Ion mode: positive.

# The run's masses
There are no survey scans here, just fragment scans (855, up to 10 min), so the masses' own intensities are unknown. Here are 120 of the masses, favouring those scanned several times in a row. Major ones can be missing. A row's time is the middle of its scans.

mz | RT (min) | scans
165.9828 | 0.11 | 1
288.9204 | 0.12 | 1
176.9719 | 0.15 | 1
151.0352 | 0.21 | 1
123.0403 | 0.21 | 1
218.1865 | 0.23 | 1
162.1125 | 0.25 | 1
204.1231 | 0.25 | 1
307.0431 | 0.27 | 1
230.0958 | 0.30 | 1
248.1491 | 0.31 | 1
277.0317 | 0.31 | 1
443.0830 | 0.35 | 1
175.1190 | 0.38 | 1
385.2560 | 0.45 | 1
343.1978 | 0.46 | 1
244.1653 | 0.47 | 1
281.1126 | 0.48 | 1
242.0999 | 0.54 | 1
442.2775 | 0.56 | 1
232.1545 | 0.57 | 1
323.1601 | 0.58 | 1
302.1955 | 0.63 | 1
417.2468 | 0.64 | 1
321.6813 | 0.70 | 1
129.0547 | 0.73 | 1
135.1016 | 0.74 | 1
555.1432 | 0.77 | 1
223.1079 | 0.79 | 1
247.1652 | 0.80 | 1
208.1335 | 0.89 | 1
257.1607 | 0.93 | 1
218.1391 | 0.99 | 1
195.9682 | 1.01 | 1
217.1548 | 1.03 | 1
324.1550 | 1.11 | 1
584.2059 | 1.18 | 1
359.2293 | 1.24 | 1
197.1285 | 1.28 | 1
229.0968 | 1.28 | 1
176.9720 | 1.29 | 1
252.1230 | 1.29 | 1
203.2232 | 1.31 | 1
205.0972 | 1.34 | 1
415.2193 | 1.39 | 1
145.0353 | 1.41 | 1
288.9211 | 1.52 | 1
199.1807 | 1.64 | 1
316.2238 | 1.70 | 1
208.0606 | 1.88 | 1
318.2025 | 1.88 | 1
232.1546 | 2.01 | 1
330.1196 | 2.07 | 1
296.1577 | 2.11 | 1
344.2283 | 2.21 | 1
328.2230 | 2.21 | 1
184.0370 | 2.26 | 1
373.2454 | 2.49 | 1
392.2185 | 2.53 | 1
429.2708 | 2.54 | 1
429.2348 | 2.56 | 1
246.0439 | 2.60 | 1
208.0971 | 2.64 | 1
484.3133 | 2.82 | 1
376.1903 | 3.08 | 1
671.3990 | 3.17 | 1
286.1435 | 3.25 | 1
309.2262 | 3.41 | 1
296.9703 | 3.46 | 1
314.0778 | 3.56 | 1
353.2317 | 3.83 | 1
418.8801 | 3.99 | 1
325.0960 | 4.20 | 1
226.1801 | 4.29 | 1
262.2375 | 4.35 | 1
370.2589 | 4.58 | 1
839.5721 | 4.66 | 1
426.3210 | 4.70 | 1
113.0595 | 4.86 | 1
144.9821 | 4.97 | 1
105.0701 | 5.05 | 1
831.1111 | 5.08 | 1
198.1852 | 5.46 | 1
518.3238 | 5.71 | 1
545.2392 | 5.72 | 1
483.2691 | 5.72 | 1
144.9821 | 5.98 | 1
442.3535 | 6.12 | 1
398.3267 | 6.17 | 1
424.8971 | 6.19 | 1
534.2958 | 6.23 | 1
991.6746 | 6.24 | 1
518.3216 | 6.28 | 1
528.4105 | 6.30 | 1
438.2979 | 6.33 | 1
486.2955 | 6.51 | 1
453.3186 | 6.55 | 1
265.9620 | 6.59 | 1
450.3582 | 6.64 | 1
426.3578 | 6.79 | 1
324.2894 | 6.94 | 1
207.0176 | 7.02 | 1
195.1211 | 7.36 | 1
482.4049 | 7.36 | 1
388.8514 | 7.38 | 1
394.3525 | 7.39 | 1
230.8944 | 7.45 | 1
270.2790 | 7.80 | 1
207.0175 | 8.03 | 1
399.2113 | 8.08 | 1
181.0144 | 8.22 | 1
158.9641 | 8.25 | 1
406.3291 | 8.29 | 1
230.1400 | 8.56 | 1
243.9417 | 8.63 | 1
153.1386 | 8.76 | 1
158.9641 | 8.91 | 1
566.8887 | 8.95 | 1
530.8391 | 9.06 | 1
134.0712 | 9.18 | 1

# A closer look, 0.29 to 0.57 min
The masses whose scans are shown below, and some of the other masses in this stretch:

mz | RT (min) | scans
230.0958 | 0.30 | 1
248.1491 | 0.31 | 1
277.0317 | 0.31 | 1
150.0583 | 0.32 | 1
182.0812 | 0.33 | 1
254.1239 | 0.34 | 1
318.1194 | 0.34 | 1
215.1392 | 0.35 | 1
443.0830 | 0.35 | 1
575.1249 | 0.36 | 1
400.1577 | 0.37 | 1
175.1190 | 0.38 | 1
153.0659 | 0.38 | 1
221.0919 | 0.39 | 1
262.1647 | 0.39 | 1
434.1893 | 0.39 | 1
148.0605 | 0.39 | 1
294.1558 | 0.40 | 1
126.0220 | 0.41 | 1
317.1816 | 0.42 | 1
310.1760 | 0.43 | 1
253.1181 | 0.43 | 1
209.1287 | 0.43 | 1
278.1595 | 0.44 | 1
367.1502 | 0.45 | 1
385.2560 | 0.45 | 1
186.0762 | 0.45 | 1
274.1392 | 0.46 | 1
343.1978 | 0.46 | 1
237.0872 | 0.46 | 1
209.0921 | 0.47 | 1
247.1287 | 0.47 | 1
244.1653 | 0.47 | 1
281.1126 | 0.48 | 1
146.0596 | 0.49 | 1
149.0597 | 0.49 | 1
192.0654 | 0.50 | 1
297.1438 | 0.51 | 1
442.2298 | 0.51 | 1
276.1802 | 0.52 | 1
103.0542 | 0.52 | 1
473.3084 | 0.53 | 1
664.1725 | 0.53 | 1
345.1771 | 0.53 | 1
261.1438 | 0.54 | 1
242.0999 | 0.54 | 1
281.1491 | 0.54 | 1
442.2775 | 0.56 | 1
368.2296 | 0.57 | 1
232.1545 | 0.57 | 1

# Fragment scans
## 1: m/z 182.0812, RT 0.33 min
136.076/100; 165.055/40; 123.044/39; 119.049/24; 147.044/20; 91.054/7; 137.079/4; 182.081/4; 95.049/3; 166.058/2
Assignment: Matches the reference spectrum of Tyrosine. Formula C9H11NO3, ion [M+H]+, structure NC(Cc1ccc(O)cc1)C(=O)O. Belongs to Organic acids and derivatives > Carboxylic acids and derivatives.
Peaks: m/z 91.054 C7H7+ (loss of C2H5NO3) | m/z 95.049 C6H7O+ (loss of C3H5NO2) | m/z 119.049 C8H7O+ (loss of CH5NO2) | m/z 123.044 C7H7O2+ (loss of C2H5NO) | m/z 136.076 C8H10NO+ (loss of CH2O2) | m/z 147.044 C9H7O2+ (loss of H2O + NH3) | m/z 165.055 C9H9O3+ (loss of NH3) | m/z 182.081 C9H12NO3+ (precursor)

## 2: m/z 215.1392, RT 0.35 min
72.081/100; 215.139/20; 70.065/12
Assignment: Ion C10H19N2O3+, likely [M+H]+ of C10H18N2O3; structure open. Confidence 0.95. Likely class: Carboxylic acids and derivatives.
Candidates for C10H18N2O3 [M+H]+, with the chance of each: 0.09 CC(C(=O)N1CCCC1C(=O)O)N(C)C | 0.08 1-[2-(propan-2-ylamino)acetyl]pyrrolidine-2-carboxylic acid, CC(C)NCC(=O)N1CCCC1C(=O)O | 0.83 none of these
Peaks: m/z 70.065 C4H8N+ (loss of C6H11NO3) | m/z 72.081 C4H10N+ (loss of C6H9NO3) | m/z 215.139 C10H19N2O3+ (precursor)

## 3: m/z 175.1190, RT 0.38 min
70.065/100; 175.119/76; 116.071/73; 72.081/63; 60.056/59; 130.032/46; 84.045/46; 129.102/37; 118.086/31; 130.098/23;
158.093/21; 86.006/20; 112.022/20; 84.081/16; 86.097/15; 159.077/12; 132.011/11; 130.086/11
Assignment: Composition C6H15N4O2+; not identified further. Confidence 1.00. Likely class: Carboxylic acids and derivatives.
Peaks: m/z 70.065 C4H8N+ (loss of C2H7N3O2) | m/z 72.081 C4H10N+ (loss of C2H5N3O2) | m/z 84.045 C4H6NO+ (loss of C2H9N3O) | m/z 84.081 C5H10N+ (loss of CH5N3O2) | m/z 86.097 C5H12N+ (loss of CH3N3O2) | m/z 116.071 C5H10NO2+ (loss of CH5N3) | m/z 118.086 C5H12NO2+ (loss of CH3N3) | m/z 130.098 C5H12N3O+ (loss of CH3NO) | m/z 158.093 C6H12N3O2+ (loss of NH3) | m/z 175.119 C6H15N4O2+ (precursor)

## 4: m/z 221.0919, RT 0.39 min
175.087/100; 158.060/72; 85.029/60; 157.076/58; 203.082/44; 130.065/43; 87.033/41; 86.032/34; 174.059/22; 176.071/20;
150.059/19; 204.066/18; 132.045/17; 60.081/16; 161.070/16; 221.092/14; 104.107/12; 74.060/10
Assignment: Tentatively Oxindolylalanine, NC(CC1C(=O)Nc2ccccc21)C(=O)O (C11H12N2O3, [M+H]+). Confidence 0.54.
Candidates for C11H12N2O3 [M+H]+, with the chance of each: 0.54 Oxindolylalanine, NC(CC1C(=O)Nc2ccccc21)C(=O)O | 0.46 none of these
Peaks: m/z 74.060 C3H8NO+ (loss of C8H5NO2) | m/z 85.029 C4H5O2+ (loss of C7H8N2O) | m/z 130.065 C9H8N+ (loss of C2H5NO3) | m/z 132.045 C8H6NO+ (loss of C3H7NO2) | m/z 157.076 C10H9N2+ (loss of CH2O2 + H2O) | m/z 158.060 C10H8NO+ (loss of CH5NO2) | m/z 161.070 C9H9N2O+ (loss of C2H4O2) | m/z 175.087 C10H11N2O+ (loss of CH2O2) | m/z 176.071 C10H10NO2+ (loss of CH3NO) | m/z 203.082 C11H11N2O2+ (loss of H2O) | m/z 204.066 C11H10NO3+ (loss of NH3) | m/z 221.092 C11H13N2O3+ (precursor)

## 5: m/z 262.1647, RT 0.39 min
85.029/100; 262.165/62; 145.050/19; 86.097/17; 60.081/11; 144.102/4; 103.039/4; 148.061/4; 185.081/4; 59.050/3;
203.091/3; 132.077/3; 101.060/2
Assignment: Lipid: CAR 5:0;O (C12H23NO5, [M+H]+).
Peaks: m/z 60.081 C3H10N+ | m/z 85.029 C4H5O2+ (loss of C8H19NO3) | m/z 86.097 C5H12N+ (loss of C7H12O5) | m/z 103.039 C4H7O3+ (loss of C8H17NO2) | m/z 144.102 C7H14NO2+ (loss of C5H10O3) | m/z 145.050 C6H9O4+ (loss of C6H15NO) | m/z 262.165 C12H24NO5+ (precursor)

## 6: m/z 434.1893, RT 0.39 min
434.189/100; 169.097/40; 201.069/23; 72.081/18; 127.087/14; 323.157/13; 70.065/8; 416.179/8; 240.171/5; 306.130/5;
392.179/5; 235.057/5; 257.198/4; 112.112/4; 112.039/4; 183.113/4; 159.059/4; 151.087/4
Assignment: Ion C17H32N5O4S2+, likely [M+H]+ of C17H31N5O4S2; structure open. Confidence 0.87. Likely class: Carboxylic acids and derivatives.
Peaks: m/z 70.065 C4H8N+ | m/z 72.081 C4H10N+ | m/z 112.039 C5H6NO2+ | m/z 112.112 C7H14N+ | m/z 127.087 C6H11N2O+ | m/z 151.087 C8H11N2O+ | m/z 159.059 C6H11N2OS+ | m/z 169.097 C8H13N2O2+ | m/z 183.113 C9H15N2O2+ | m/z 240.171 C12H22N3O2+ (loss of C5H10N2O2S2) | m/z 257.198 C12H25N4O2+ (loss of C5H7NO2S2) | m/z 306.130 C12H24N3O2S2+ (loss of C5H8N2O2) | m/z 323.157 C12H27N4O2S2+ (loss of C5H5NO2) | m/z 392.179 C15H30N5O3S2+ (loss of C2H2O) | m/z 416.179 C17H30N5O3S2+ (loss of H2O) | m/z 434.189 C17H32N5O4S2+ (precursor)

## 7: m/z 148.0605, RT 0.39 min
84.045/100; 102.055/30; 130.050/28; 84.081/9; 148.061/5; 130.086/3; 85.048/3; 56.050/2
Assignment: Putatively glutamic acid (C5H9NO4, [M+H]+): C(N)(CCC(=O)O)C(=O)O. Belongs to Organic acids and derivatives > Carboxylic acids and derivatives.
Peaks: m/z 56.050 C3H6N+ (loss of C2H4O4) | m/z 84.045 C4H6NO+ (loss of CH2O2 + H2O) | m/z 102.055 C4H8NO2+ (loss of CH2O2) | m/z 130.050 C5H8NO3+ (loss of H2O) | m/z 148.061 C5H10NO4+ (precursor)

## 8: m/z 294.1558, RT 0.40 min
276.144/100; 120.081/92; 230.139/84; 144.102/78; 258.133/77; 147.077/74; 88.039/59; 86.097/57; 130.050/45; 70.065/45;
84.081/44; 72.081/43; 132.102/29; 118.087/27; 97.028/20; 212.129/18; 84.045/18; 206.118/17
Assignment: Ion C12H24NO7+, likely [M+H]+ of C12H23NO7; structure open. Confidence 0.90.
Candidates for C12H23NO7 [M+H]+, with the chance of each: 0.07 CC(C)CC(NC(C=O)C(O)C(O)C(O)CO)C(=O)O | 0.06 CC(C)CC(NCC(=O)C(O)C(O)C(O)CO)C(=O)O | 0.87 none of these
Peaks: m/z 70.065 C4H8N+ | m/z 72.081 C4H10N+ | m/z 84.045 C4H6NO+ | m/z 84.081 C5H10N+ | m/z 86.097 C5H12N+ | m/z 88.039 C3H6NO2+ | m/z 97.028 C5H5O2+ | m/z 118.087 C5H12NO2+ (loss of C7H12O5) | m/z 120.081 C8H10N+ | m/z 130.050 C5H8NO3+ (loss of C7H16O4) | m/z 132.102 C6H14NO2+ (loss of C6H10O5) | m/z 144.102 C7H14NO2+ (loss of C5H10O5) | m/z 212.129 C11H18NO3+ | m/z 230.139 C11H20NO4+ (loss of CH2O2 + H2O) | m/z 258.133 C12H20NO5+ (loss of 2 H2O) | m/z 276.144 C12H22NO6+ (loss of H2O)

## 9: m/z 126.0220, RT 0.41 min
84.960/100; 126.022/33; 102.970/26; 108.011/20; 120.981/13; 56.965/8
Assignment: Taurine, NCCS(=O)(=O)O; C2H7NO3S, [M+H]+. No standard was run. Much of the strong signal is not assigned to this ion.

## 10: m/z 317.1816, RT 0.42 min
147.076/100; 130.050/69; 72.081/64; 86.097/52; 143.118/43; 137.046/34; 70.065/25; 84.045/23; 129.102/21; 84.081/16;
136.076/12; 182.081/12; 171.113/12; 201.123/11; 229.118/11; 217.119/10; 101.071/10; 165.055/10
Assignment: Ion C13H25N4O5+, likely [M+H]+ of C13H24N4O5; structure open. Confidence 0.92.
Peaks: m/z 70.065 C4H8N+ | m/z 72.081 C4H10N+ | m/z 84.045 C4H6NO+ | m/z 84.081 C5H10N+ | m/z 86.097 C5H12N+ | m/z 101.071 C4H9N2O+ | m/z 129.102 C6H13N2O+ (loss of C7H12N2O4) | m/z 130.050 C5H8NO3+ (loss of C8H17N3O2) | m/z 136.076 C8H10NO+ (loss of C5H15N3O4) | m/z 137.046 C5H5N4O+ | m/z 143.118 C7H15N2O+ (loss of C6H10N2O4) | m/z 147.076 C5H11N2O3+ (loss of C8H14N2O2) | m/z 165.055 C9H9O3+ | m/z 171.113 C8H15N2O2+ (loss of C5H10N2O3) | m/z 182.081 C9H12NO3+ (loss of C4H13N3O2) | m/z 201.123 C9H17N2O3+ (loss of C4H8N2O2) | m/z 217.119 C9H17N2O4+ (loss of C4H8N2O) | m/z 229.118 C10H17N2O4+ (loss of C3H8N2O)

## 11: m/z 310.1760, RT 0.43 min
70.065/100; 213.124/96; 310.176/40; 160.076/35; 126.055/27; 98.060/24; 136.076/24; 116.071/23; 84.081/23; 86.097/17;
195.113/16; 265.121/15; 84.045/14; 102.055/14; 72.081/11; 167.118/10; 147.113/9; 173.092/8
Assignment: Likely Pro-Pro-Pro, O=C(O)C1CCCN1C(=O)C1CCCN1C(=O)C1CCCN1 or a close isomer (C15H23N3O4, [M+H]+). Confidence 0.73. Likely class: Polypeptides.
Peaks: m/z 70.065 C4H8N+ | m/z 72.081 C4H10N+ | m/z 84.045 C4H6NO+ | m/z 84.081 C5H10N+ | m/z 86.097 C5H12N+ | m/z 98.060 C5H8NO+ | m/z 102.055 C4H8NO2+ | m/z 116.071 C5H10NO2+ (loss of C10H14N2O2) | m/z 126.055 C6H8NO2+ (loss of C9H16N2O2) | m/z 136.076 C8H10NO+ (loss of C7H14N2O3) | m/z 147.113 C6H15N2O2+ (loss of C9H9NO2) | m/z 160.076 C10H10NO+ (loss of C5H14N2O3) | m/z 167.118 C9H15N2O+ (loss of C6H9NO3) | m/z 173.092 C7H13N2O3+ (loss of C8H11NO) | m/z 195.113 C10H15N2O2+ (loss of C5H9NO2) | m/z 213.124 C10H17N2O3+ (loss of C5H7NO) | m/z 310.176 C15H24N3O4+ (precursor)

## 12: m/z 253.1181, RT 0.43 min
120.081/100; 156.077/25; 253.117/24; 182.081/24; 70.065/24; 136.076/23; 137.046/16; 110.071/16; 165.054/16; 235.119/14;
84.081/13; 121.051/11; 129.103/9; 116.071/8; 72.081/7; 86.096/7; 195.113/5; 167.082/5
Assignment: Tentatively H-Phe-Ser-OH, NC(Cc1ccccc1)C(=O)NC(CO)C(=O)O or a related isomer (C12H16N2O4, [M+H]+). Confidence 0.52.
Candidates for C12H16N2O4 [M+H]+, with the chance of each: 0.40 H-Phe-Ser-OH, NC(Cc1ccccc1)C(=O)NC(CO)C(=O)O | 0.07 CC(N)C(=O)NC(Cc1ccc(O)cc1)C(=O)O | 0.53 none of these
Peaks: m/z 70.065 C4H8N+ (loss of C8H9NO4) | m/z 72.081 C4H10N+ (loss of C8H7NO4) | m/z 84.081 C5H10N+ (loss of C7H7NO4) | m/z 86.096 C5H12N+ (loss of C7H5NO4) | m/z 116.071 C5H10NO2+ (loss of C7H7NO2) | m/z 120.081 C8H10N+ (loss of C4H7NO4) | m/z 129.103 C6H13N2O+ (loss of C6H4O3) | m/z 136.076 C8H10NO+ (loss of C4H7NO3) | m/z 165.054 C9H9O3+ (loss of C3H8N2O) | m/z 167.082 C8H11N2O2+ (loss of C4H6O2) | m/z 182.081 C9H12NO3+ (loss of C3H5NO) | m/z 195.113 C10H15N2O2+ (loss of C2H2O2) | m/z 253.117 C12H17N2O4+ (precursor)

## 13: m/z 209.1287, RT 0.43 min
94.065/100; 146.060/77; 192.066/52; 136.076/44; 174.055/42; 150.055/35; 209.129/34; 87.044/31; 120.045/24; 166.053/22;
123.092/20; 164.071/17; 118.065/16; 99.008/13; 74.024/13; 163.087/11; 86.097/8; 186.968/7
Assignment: Composition C11H17N2O2+; not identified further. Confidence 0.99.
Peaks: m/z 74.024 C2H4NO2+ (loss of C9H13N) | m/z 86.097 C5H12N+ (loss of C6H5NO2) | m/z 87.044 C4H7O2+ (loss of C7H10N2) | m/z 94.065 C6H8N+ (loss of C5H9NO2) | m/z 118.065 C8H8N+ (loss of C3H9NO2) | m/z 120.045 C7H6NO+ (loss of C4H11NO) | m/z 123.092 C7H11N2+ (loss of C4H6O2) | m/z 136.076 C8H10NO+ (loss of C3H7NO) | m/z 146.060 C9H8NO+ | m/z 150.055 C8H8NO2+ (loss of C3H9N) | m/z 163.087 C9H11N2O+ (loss of C2H6O) | m/z 164.071 C9H10NO2+ (loss of C2H7N) | m/z 209.129 C11H17N2O2+ (precursor)

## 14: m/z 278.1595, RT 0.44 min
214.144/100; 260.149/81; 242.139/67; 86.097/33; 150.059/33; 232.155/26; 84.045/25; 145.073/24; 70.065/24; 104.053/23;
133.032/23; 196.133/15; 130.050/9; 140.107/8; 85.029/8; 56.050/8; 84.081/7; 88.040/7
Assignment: Ion C12H24NO6+, likely [M+H]+ of C12H23NO6; structure open. Confidence 0.94.
Peaks: m/z 56.050 C3H6N+ | m/z 70.065 C4H8N+ | m/z 84.045 C4H6NO+ (loss of C8H18O5) | m/z 84.081 C5H10N+ (loss of C7H14O6) | m/z 85.029 C4H5O2+ (loss of C8H19NO4) | m/z 86.097 C5H12N+ (loss of C7H12O6) | m/z 88.040 C3H6NO2+ (loss of C9H18O4) | m/z 130.050 C5H8NO3+ (loss of C7H16O3) | m/z 140.107 C8H14NO+ (loss of C4H10O5) | m/z 196.133 C11H18NO2+ | m/z 214.144 C11H20NO3+ (loss of CH2O2 + H2O) | m/z 232.155 C11H22NO4+ (loss of CH2O2) | m/z 242.139 C12H20NO4+ (loss of 2 H2O) | m/z 260.149 C12H22NO5+ (loss of H2O)

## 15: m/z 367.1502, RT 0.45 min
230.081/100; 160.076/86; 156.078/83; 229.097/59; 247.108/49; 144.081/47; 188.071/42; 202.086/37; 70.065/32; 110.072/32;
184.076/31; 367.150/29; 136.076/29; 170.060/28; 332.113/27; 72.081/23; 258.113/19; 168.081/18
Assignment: Losses from the precursor: H2O + NH3 to 332.113. Formula candidates: C17H23N2O7+, score 0.94. Top candidate: [M+H]+ of C17H22N2O7. Under C17H23N2O7+: fragment formulas: 332.113 C17H18NO6+, 258.113 C15H16NO3+, 247.108 C13H15N2O3+, 230.081 C13H12NO3+, 229.097 C13H13N2O2+, 202.086 C12H12NO2+, 188.071 C11H10NO2+, 184.076 C12H10NO+, 170.060 C11H8NO+, 168.081 C12H10N+, 160.076 C10H10NO+, 144.081 C10H10N+, 136.076 C8H10NO+, 72.081 C4H10N+, 70.065 C4H8N+. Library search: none.

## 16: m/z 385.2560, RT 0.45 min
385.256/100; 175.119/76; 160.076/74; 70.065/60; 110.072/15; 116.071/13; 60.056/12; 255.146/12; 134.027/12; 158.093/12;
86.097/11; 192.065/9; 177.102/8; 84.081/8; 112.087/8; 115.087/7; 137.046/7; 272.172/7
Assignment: C17H32N6O4, [M+H]+: C(CCN=C(N)N)C(NC(=O)C1CCCN1C(=O)C(N)C(C)CC)C(=O)O or an isomer (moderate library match).
Peaks: m/z 70.065 C4H8N+ | m/z 84.081 C5H10N+ | m/z 86.097 C5H12N+ | m/z 110.072 C5H8N3+ | m/z 112.087 C5H10N3+ | m/z 115.087 C5H11N2O+ | m/z 116.071 C5H10NO2+ | m/z 158.093 C6H12N3O2+ | m/z 175.119 C6H15N4O2+ | m/z 255.146 C11H19N4O3+ (loss of C6H14N2O) | m/z 272.172 C11H22N5O3+ (loss of C6H11NO) | m/z 385.256 C17H33N6O4+ (precursor)

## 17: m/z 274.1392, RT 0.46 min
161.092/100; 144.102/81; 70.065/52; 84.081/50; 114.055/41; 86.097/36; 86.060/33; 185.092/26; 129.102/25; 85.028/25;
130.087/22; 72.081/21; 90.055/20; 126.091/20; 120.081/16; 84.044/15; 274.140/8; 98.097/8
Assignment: Tentatively CC(=O)NC(C)C(=O)NC(C)C(=O)NC(C)C(=O)O or a related isomer (C11H19N3O5, [M+H]+). Confidence 0.54.
Peaks: m/z 70.065 C4H8N+ | m/z 72.081 C4H10N+ | m/z 84.044 C4H6NO+ (loss of C7H14N2O4) | m/z 84.081 C5H10N+ (loss of C6H10N2O5) | m/z 85.028 C4H5O2+ (loss of C7H15N3O3) | m/z 86.060 C4H8NO+ (loss of C7H12N2O4) | m/z 86.097 C5H12N+ (loss of C6H8N2O5) | m/z 90.055 C3H8NO2+ (loss of C8H12N2O3) | m/z 98.097 C6H12N+ (loss of C5H8N2O5) | m/z 114.055 C5H8NO2+ (loss of C6H12N2O3) | m/z 120.081 C8H10N+ (loss of C3H10N2O5) | m/z 126.091 C7H12NO+ (loss of C4H8N2O4) | m/z 129.102 C6H13N2O+ (loss of C5H7NO4) | m/z 130.087 C6H12NO2+ (loss of C5H8N2O3) | m/z 144.102 C7H14NO2+ (loss of C4H6N2O3) | m/z 161.092 C6H13N2O3+ (loss of C5H7NO2) | m/z 185.092 C8H13N2O3+ (loss of C3H7NO2) | m/z 274.140 C11H20N3O5+ (precursor)

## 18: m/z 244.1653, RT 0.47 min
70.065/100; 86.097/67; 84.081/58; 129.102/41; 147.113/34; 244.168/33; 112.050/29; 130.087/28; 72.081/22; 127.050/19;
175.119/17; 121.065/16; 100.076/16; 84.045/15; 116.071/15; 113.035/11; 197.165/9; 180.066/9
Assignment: Ion C11H22N3O3+, likely [M+H]+ of C11H21N3O3; structure open. Confidence 0.95.
Candidates for C11H21N3O3 [M+H]+, with the chance of each: 0.27 prolyllysine, NCCCCC(NC(=O)C1CCCN1)C(=O)O | 0.03 Lysylproline, NCCCCC(N)C(=O)N1CCCC1C(=O)O | 0.70 none of these
Peaks: m/z 70.065 C4H8N+ (loss of C7H14N2O3) | m/z 72.081 C4H10N+ (loss of C7H12N2O3) | m/z 84.045 C4H6NO+ (loss of C7H16N2O2) | m/z 84.081 C5H10N+ (loss of C6H12N2O3) | m/z 86.097 C5H12N+ (loss of C6H10N2O3) | m/z 100.076 C5H10NO+ (loss of C6H12N2O2) | m/z 112.050 C4H6N3O+ (loss of C7H16O2) | m/z 113.035 C4H5N2O2+ (loss of C7H17NO) | m/z 116.071 C5H10NO2+ (loss of C6H12N2O) | m/z 121.065 C8H9O+ | m/z 127.050 C5H7N2O2+ (loss of C6H15NO) | m/z 129.102 C6H13N2O+ (loss of C5H9NO2) | m/z 130.087 C6H12NO2+ (loss of C5H10N2O) | m/z 147.113 C6H15N2O2+ (loss of C5H7NO) | m/z 244.168 C11H22N3O3+ (precursor)

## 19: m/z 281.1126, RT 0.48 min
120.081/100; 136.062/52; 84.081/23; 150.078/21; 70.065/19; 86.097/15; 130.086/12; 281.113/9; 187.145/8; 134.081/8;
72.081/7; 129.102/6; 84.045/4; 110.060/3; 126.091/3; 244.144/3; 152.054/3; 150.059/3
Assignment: Tentatively H-phe-asp-oh, NC(Cc1ccccc1)C(=O)NC(CC(=O)O)C(=O)O or a related isomer (C13H16N2O5, [M+H]+). Confidence 0.69.
Peaks: m/z 70.065 C4H8N+ | m/z 72.081 C4H10N+ | m/z 84.081 C5H10N+ (loss of C8H7NO5) | m/z 86.097 C5H12N+ (loss of C8H5NO5) | m/z 120.081 C8H10N+ (loss of C5H7NO5) | m/z 129.102 C6H13N2O+ (loss of C7H4O4) | m/z 130.086 C6H12NO2+ (loss of C7H5NO3) | m/z 134.081 C5H12NO3+ (loss of C8H5NO2) | m/z 281.113 C13H17N2O5+ (precursor)

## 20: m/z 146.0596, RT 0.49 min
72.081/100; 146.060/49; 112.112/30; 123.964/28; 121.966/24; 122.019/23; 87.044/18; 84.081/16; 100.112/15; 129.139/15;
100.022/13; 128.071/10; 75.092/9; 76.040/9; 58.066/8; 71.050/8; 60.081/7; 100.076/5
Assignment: Low-mass fragments fit 84.081 C5H10N+, 72.081 C4H10N+, 71.050 C4H7O+, 58.066 C3H8N+. No confident formula. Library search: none.

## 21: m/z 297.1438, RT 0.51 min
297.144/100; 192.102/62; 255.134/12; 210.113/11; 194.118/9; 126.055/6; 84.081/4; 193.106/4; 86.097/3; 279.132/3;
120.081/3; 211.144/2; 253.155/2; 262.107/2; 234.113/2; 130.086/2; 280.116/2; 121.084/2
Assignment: Ion C14H21N2O5+, likely [M+H]+ of C14H20N2O5; structure open. Confidence 0.86. Likely class: Carboxylic acids and derivatives.
Candidates for C14H20N2O5 [M+H]+, with the chance of each: 0.10 CC(=O)NC(CCCCn1cc(O)c(=O)cc1C)C(=O)O (in silico) | 0.05 CC(=O)NC(CCCCn1ccc(=O)c(O)c1C)C(=O)O (in silico) | 0.03 CC(=O)NC(CCCCNCC(=O)c1ccco1)C(=O)O (in silico) | 0.82 none of these
Peaks: m/z 84.081 C5H10N+ | m/z 86.097 C5H12N+ | m/z 120.081 C8H10N+ (loss of C6H11NO5) | m/z 126.055 C6H8NO2+ (loss of C8H13NO3) | m/z 192.102 C11H14NO2+ (loss of C3H7NO3) | m/z 194.118 C11H16NO2+ (loss of C3H5NO3) | m/z 210.113 C11H16NO3+ (loss of C3H5NO2) | m/z 255.134 C12H19N2O4+ (loss of C2H2O) | m/z 297.144 C14H21N2O5+ (precursor)

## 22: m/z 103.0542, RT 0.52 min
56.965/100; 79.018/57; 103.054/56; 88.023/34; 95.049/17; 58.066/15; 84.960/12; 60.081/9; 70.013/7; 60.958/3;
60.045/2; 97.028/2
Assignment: Best ion formula, uncertain: C8H7+. May be an in-source fragment. Much of the strong signal is not assigned to this ion.

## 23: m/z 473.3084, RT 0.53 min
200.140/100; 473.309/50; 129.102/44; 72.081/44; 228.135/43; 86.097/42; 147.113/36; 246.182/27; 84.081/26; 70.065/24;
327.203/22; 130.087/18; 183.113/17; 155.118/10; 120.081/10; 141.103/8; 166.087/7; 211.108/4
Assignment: Ion C21H41N6O6+, likely [M+H]+ of C21H40N6O6; structure open. Confidence 0.97. Likely class: Polypeptides.
Candidates for C21H40N6O6 [M+H]+, with the chance of each: 0.17 CC(C)CC(NC(=O)C(N)CC(N)=O)C(=O)NC(C(=O)NC(CCCCN)C(=O)O)C(C)C (in silico) | 0.05 CCC(C)C(NC(=O)C(N)CC(N)=O)C(=O)NC(C(=O)NC(CCCCN)C(=O)O)C(C)C (in silico) | 0.78 none of these
Peaks: m/z 70.065 C4H8N+ | m/z 72.081 C4H10N+ | m/z 84.081 C5H10N+ | m/z 86.097 C5H12N+ | m/z 120.081 C8H10N+ | m/z 129.102 C6H13N2O+ | m/z 130.087 C6H12NO2+ | m/z 141.103 C7H13N2O+ | m/z 147.113 C6H15N2O2+ | m/z 155.118 C8H15N2O+ | m/z 166.087 C9H12NO2+ | m/z 183.113 C9H15N2O2+ | m/z 200.140 C9H18N3O2+ | m/z 211.108 C10H15N2O3+ | m/z 228.135 C10H18N3O3+ | m/z 246.182 C11H24N3O3+ | m/z 327.203 C15H27N4O4+ (loss of C6H14N2O2) | m/z 473.309 C21H41N6O6+ (precursor)

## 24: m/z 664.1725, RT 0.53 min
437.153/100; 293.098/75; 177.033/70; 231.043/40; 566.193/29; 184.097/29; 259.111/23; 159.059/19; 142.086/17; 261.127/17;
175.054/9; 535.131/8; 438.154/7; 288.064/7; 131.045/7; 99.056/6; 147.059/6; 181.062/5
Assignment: Low-mass fragments fit 142.086 C7H12NO2+, 99.056 C4H7N2O+. No confident formula. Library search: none.

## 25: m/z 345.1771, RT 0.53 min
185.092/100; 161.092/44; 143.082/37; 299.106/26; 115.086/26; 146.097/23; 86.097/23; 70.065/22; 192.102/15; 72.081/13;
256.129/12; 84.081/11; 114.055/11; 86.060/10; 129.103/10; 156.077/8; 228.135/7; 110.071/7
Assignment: Tentatively CC(=O)NC(C)C(=O)NC(C)C(=O)NC(C)C(=O)NC(C)C(=O)O or a related isomer (C14H24N4O6, [M+H]+). Confidence 0.60.
Peaks: m/z 70.065 C4H8N+ | m/z 72.081 C4H10N+ | m/z 84.081 C5H10N+ | m/z 86.060 C4H8NO+ | m/z 86.097 C5H12N+ | m/z 110.071 C5H8N3+ | m/z 114.055 C5H8NO2+ | m/z 115.086 C5H11N2O+ | m/z 129.103 C6H13N2O+ | m/z 143.082 C6H11N2O2+ | m/z 146.097 C10H12N+ (loss of C4H13N3O6) | m/z 156.077 C6H10N3O2+ (loss of C8H15NO4) | m/z 161.092 C6H13N2O3+ (loss of C8H12N2O3) | m/z 185.092 C8H13N2O3+ (loss of C6H12N2O3) | m/z 192.102 C11H14NO2+ (loss of C3H11N3O4) | m/z 228.135 C10H18N3O3+ (loss of C4H7NO3) | m/z 256.129 C11H18N3O4+ (loss of C3H7NO2)

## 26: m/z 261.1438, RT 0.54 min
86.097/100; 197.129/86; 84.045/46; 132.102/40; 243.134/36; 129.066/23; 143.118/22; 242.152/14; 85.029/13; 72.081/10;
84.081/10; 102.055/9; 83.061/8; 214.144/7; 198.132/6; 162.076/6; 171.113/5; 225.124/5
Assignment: Ion C11H21N2O5+, likely [M+H]+ of C11H20N2O5; structure open. Confidence 0.96. Likely class: Carboxylic acids and derivatives.
Candidates for C11H20N2O5 [M+H]+, with the chance of each: 0.43 glutamylisoleucine, CCC(C)C(NC(=O)C(N)CCC(=O)O)C(=O)O | 0.03 Glu-Leu, CC(C)CC(NC(=O)C(N)CCC(=O)O)C(=O)O | 0.03 gamma-Glu-Ile, CCC(C)C(NC(=O)CCC(N)C(=O)O)C(=O)O | 0.51 none of these
Peaks: m/z 72.081 C4H10N+ (loss of C7H11NO5) | m/z 83.061 C4H7N2+ (loss of C7H14O5) | m/z 84.045 C4H6NO+ (loss of C7H15NO4) | m/z 84.081 C5H10N+ (loss of C6H11NO5) | m/z 85.029 C4H5O2+ (loss of C7H16N2O3) | m/z 86.097 C5H12N+ (loss of C6H9NO5) | m/z 102.055 C4H8NO2+ (loss of C7H13NO3) | m/z 129.066 C5H9N2O2+ (loss of C6H12O3) | m/z 132.102 C6H14NO2+ (loss of C5H7NO3) | m/z 143.118 C7H15N2O+ (loss of C4H6O4) | m/z 162.076 C6H12NO4+ (loss of C5H9NO) | m/z 171.113 C8H15N2O2+ (loss of C3H6O3) | m/z 197.129 C10H17N2O2+ (loss of CH2O2 + H2O) | m/z 225.124 C11H17N2O3+ (loss of 2 H2O) | m/z 243.134 C11H19N2O4+ (loss of H2O)

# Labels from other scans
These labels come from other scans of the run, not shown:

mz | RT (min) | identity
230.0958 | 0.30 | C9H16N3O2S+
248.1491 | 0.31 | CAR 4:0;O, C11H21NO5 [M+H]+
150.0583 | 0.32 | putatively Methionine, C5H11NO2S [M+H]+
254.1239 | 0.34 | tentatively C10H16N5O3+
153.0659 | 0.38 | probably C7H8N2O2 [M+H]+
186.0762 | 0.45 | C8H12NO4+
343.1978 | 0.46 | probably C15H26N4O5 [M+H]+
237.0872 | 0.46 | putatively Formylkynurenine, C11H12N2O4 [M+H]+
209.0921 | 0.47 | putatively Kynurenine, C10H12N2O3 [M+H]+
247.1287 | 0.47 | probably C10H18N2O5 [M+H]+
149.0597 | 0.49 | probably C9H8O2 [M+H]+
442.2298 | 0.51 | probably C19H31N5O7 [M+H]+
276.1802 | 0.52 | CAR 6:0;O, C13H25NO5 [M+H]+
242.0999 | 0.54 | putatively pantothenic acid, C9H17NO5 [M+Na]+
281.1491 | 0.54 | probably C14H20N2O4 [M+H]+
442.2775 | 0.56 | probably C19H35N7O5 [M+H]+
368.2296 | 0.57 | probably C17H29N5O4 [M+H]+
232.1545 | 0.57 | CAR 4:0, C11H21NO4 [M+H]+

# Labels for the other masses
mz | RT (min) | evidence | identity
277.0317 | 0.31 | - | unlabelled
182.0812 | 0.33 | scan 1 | putatively Tyrosine, C9H11NO3 [M+H]+
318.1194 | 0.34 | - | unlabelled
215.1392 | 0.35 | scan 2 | probably C10H18N2O3 [M+H]+
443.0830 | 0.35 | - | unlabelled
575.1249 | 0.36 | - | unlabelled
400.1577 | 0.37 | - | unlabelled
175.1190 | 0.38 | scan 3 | C6H15N4O2+
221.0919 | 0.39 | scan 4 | tentatively Oxindolylalanine, C11H12N2O3 [M+H]+
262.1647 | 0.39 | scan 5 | CAR 5:0;O, C12H23NO5 [M+H]+
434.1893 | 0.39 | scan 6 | probably C17H31N5O4S2 [M+H]+
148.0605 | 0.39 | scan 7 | putatively glutamic acid, C5H9NO4 [M+H]+
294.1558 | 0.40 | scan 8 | probably C12H23NO7 [M+H]+
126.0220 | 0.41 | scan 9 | likely Taurine, C2H7NO3S [M+H]+ (the spectrum may be mixed)
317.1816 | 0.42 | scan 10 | probably C13H24N4O5 [M+H]+
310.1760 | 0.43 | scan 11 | likely Pro-Pro-Pro or an isomer, C15H23N3O4 [M+H]+
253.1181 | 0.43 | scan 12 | tentatively H-Phe-Ser-OH or an isomer, C12H16N2O4 [M+H]+
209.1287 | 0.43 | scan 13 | C11H17N2O2+
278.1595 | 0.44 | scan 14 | probably C12H23NO6 [M+H]+
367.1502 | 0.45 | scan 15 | unlabelled
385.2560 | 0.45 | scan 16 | tentatively CCC(C)C(N)C(=O)N1CCCC1C(=O)NC(CCCN=C(N)N)C(=O)O or an isomer, C17H32N6O4 [M+H]+
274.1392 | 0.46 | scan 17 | tentatively CC(=O)NC(C)C(=O)NC(C)C(=O)NC(C)C(=O)O or an isomer, C11H19N3O5 [M+H]+
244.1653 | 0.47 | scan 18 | probably C11H21N3O3 [M+H]+
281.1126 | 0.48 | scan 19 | tentatively H-phe-asp-oh or an isomer, C13H16N2O5 [M+H]+
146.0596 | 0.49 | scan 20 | unlabelled
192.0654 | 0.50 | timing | probably [M+H-NH3]+ of the molecule that gives 209.0921 (putatively Kynurenine)
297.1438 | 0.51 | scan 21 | probably C14H20N2O5 [M+H]+
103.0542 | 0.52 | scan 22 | tentatively C8H7+ (the spectrum may be mixed)
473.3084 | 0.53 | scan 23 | probably C21H40N6O6 [M+H]+
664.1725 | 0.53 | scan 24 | unlabelled
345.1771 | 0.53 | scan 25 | tentatively CC(=O)NC(C)C(=O)NC(C)C(=O)NC(C)C(=O)NC(C)C(=O)O or an isomer, C14H24N4O6 [M+H]+
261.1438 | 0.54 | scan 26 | probably C11H20N2O5 [M+H]+

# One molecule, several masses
- At 0.47 min, 2 masses probably come from one molecule, putatively Kynurenine (C10H12N2O3): 209.0921 [M+H]+ and 192.0654 [M+H-NH3]+.